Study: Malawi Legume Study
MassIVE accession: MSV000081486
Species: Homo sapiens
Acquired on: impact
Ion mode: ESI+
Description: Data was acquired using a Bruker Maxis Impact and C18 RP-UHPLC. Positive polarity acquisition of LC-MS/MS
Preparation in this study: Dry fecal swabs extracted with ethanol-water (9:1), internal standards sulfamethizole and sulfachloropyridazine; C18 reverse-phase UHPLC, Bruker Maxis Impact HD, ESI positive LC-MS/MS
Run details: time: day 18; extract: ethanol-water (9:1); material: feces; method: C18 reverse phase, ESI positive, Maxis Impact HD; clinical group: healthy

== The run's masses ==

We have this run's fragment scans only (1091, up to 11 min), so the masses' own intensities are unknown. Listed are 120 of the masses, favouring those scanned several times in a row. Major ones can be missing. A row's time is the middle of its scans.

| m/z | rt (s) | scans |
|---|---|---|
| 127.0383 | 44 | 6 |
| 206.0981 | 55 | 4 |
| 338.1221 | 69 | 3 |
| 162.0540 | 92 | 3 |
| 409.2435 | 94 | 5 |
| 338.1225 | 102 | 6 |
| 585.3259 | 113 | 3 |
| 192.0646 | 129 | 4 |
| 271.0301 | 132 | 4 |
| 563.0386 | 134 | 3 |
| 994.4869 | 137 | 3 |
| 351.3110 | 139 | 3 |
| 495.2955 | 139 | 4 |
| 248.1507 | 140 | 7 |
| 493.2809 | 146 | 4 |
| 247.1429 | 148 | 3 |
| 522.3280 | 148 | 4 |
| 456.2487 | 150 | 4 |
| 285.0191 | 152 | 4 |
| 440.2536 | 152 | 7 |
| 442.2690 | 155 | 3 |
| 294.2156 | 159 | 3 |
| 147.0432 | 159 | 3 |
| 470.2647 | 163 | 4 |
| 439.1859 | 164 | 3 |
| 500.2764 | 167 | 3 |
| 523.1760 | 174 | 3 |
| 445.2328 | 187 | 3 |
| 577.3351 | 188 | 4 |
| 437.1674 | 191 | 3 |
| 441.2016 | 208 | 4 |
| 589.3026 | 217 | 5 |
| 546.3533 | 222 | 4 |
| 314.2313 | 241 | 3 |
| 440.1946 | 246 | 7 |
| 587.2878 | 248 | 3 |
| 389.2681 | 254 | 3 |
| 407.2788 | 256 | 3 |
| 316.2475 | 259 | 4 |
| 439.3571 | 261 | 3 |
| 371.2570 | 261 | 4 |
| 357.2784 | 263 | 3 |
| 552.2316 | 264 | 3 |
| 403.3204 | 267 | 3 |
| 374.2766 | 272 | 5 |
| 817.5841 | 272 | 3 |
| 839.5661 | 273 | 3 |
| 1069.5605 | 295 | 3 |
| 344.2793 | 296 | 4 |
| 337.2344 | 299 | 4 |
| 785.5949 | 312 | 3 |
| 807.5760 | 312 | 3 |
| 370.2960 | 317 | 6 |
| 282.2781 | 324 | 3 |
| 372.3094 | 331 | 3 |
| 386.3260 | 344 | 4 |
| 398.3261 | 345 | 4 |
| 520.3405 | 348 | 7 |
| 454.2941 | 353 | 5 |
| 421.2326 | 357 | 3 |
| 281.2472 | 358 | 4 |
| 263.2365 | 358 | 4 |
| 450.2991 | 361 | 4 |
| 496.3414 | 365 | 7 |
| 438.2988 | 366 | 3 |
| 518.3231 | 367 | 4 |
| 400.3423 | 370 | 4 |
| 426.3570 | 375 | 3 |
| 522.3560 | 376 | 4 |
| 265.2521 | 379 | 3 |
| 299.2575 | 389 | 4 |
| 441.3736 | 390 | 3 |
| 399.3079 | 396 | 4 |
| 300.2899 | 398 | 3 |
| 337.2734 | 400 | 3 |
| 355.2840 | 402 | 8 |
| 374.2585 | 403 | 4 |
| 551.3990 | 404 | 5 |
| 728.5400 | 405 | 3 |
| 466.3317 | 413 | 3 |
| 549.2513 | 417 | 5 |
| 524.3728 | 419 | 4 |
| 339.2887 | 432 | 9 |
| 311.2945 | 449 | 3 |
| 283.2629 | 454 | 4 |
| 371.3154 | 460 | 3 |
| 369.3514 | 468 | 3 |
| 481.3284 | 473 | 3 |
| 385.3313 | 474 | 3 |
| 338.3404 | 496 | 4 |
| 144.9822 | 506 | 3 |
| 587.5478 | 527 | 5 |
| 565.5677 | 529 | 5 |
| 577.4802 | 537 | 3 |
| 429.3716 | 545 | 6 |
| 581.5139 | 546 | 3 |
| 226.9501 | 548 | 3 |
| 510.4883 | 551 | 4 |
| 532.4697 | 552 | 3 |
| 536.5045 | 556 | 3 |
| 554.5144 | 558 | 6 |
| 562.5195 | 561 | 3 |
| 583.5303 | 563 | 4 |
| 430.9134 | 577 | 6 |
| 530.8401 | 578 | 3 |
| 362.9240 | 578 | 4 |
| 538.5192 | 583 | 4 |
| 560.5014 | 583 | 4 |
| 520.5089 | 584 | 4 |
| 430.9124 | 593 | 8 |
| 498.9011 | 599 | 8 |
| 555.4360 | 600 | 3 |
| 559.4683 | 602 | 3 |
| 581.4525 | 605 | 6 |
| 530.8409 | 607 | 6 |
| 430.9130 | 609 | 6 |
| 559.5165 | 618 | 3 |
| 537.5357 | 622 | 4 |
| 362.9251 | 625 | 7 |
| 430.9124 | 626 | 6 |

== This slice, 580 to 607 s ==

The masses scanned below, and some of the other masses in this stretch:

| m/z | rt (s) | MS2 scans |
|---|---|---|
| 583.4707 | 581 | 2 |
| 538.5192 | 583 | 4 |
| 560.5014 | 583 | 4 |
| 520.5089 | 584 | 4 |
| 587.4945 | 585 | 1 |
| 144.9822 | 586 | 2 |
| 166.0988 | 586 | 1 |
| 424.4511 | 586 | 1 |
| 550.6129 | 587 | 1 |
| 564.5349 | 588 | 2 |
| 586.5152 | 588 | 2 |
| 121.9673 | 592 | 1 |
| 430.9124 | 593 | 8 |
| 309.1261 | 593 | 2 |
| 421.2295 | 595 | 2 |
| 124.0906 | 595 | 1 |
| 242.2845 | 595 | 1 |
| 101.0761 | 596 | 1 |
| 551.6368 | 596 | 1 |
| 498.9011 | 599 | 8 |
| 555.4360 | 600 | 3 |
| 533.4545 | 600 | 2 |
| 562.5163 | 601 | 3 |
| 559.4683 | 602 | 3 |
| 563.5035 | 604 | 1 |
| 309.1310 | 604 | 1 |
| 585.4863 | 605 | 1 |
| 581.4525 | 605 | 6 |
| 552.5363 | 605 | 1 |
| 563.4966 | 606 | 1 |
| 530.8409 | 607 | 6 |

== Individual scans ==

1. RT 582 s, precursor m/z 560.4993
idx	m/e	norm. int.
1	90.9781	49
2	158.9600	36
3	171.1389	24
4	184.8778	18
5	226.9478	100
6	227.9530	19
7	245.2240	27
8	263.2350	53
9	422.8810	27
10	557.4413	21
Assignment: Ion formula probably C36H66NO3+. A better scan would help confirm this.

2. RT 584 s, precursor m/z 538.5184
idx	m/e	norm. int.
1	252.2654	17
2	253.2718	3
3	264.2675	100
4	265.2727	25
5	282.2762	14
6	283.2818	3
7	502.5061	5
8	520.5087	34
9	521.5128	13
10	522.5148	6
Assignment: ceramide; Cer 18:1;O2/16:0; C34H67NO3; [M+H]+. Double-bond positions are not determined.
Annotated peaks:
264.2675 C18H34N+
520.5087 C34H66NO2+ (H2O lost)

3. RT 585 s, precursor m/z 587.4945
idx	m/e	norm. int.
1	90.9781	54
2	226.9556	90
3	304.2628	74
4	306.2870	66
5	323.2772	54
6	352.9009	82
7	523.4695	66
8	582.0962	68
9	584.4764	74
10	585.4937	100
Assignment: Ion formula probably C36H68NaO4+. This ion alone may not settle the call.

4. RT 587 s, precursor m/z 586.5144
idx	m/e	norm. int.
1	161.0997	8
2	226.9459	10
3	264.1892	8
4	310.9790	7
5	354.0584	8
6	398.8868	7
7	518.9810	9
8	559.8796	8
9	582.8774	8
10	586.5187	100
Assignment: Ion formula C36H69NNaO3+; adduct and structure open. This ion alone may not settle the call.

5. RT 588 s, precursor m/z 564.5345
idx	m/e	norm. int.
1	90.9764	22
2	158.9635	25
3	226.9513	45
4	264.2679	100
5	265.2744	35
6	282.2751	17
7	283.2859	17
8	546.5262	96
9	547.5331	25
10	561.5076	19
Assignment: Likely the lipid Cer 36:2;O2 (C36H69NO3, [M+H]+). (p = 0.74).
Annotated peaks:
264.2679 C18H34N+
546.5262 C36H68NO2+ (H2O lost)

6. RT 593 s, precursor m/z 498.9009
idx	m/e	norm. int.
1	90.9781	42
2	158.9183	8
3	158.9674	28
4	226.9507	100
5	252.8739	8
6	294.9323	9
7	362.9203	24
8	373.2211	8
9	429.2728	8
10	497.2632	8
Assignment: Reads as salt cluster ion. A better scan would help confirm this. (p = 0.73)

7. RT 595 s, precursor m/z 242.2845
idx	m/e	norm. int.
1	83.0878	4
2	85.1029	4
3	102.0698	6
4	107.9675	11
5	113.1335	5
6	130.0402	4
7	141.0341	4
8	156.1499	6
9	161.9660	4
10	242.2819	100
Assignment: Ion formula probably C16H36N+.

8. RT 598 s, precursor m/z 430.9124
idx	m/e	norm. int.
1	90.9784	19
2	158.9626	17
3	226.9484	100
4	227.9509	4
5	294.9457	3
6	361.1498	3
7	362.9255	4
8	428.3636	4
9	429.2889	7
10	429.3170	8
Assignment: Reads as salt cluster ion. (p = 0.80)

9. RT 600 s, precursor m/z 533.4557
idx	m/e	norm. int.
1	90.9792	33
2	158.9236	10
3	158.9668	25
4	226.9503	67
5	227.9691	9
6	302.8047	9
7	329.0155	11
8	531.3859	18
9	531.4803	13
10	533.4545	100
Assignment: Ion formula C32H62NaO4+; adduct and structure open. This ion alone may not settle the call.

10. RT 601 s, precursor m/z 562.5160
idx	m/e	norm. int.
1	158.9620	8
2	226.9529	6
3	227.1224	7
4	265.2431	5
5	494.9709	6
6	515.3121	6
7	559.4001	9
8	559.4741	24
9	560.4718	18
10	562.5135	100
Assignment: No formula scored well. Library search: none.

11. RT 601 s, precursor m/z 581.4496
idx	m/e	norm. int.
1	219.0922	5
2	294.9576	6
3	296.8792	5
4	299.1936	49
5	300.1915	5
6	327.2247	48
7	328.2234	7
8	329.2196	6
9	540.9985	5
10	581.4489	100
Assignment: Ion formula probably C36H62NaO4+. A better scan would help confirm this.

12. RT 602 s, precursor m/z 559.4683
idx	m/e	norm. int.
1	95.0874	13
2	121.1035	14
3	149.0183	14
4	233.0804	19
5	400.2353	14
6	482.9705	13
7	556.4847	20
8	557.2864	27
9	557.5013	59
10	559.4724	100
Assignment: Ion formula probably C36H63O4+. A better scan would help confirm this. Some main peaks are unassigned, so the spectrum may be mixed.

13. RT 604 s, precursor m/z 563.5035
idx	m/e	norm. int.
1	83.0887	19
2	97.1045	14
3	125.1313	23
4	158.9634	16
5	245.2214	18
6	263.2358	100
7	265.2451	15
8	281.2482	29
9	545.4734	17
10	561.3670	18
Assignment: Ion formula probably C36H67O4+. Some main peaks are unassigned, so the spectrum may be mixed.

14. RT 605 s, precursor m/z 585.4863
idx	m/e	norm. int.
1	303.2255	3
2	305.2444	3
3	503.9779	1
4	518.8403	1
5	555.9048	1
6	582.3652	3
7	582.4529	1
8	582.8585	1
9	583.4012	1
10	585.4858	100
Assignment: Ion formula C36H66NaO4+; adduct and structure open. A better scan would help confirm this.

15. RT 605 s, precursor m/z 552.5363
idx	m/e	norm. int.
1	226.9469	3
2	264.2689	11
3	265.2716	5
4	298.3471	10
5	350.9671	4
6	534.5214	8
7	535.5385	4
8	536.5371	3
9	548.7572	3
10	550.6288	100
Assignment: Ion formula probably C35H70NO3+. Some main peaks are unassigned, so the spectrum may be mixed.

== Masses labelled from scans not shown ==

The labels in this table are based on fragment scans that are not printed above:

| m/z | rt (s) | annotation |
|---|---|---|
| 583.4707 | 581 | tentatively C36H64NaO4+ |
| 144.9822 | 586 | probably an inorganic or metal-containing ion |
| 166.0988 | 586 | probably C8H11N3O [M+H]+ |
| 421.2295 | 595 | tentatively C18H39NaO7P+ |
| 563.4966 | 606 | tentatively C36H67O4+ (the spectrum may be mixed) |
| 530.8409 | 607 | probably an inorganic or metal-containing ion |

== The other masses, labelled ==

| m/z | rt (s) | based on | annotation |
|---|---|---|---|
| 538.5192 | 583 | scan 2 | Cer 18:1;O2/16:0, C34H67NO3 [M+H]+ |
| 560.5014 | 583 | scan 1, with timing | tentatively C36H66NO3+, though it may just be [M+Na]+ of the molecule that gives 538.5192 (Cer 18:1;O2/16:0) |
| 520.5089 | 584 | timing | probably [M+H-H2O]+ of the molecule that gives 538.5192 (Cer 18:1;O2/16:0) |
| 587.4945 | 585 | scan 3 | tentatively C36H68NaO4+ |
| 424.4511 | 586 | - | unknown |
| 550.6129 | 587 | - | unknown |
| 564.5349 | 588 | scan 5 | likely Cer 36:2;O2, C36H69NO3 [M+H]+ |
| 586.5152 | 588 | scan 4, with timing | probably [M+Na]+ of the molecule that gives 564.5349 (likely Cer 36:2;O2) |
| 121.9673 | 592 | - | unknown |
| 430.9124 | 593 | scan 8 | probably a salt cluster ion |
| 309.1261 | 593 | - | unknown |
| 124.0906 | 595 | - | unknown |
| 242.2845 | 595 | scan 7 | tentatively C16H36N+ |
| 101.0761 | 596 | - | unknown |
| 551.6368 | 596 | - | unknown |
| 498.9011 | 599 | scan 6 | probably a salt cluster ion |
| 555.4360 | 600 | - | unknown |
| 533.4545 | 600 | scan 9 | probably C32H62NaO4+ |
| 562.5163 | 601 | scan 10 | unknown |
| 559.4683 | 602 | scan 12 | tentatively C36H63O4+ (the spectrum may be mixed) |
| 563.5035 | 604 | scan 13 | tentatively C36H67O4+ (the spectrum may be mixed) |
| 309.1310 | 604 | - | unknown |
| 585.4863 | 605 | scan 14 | probably C36H66NaO4+ |
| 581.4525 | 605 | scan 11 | tentatively C36H62NaO4+ |
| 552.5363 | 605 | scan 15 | tentatively C35H70NO3+ (the spectrum may be mixed) |

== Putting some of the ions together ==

- At 583 s, 2 masses probably come from one molecule, Cer 18:1;O2/16:0 (C34H67NO3): 538.5192 [M+H]+ and 520.5089 [M+H-H2O]+.
- At 588 s, 2 masses probably come from one molecule, likely Cer 36:2;O2 (C36H69NO3): 564.5349 [M+H]+ and 586.5152 [M+Na]+.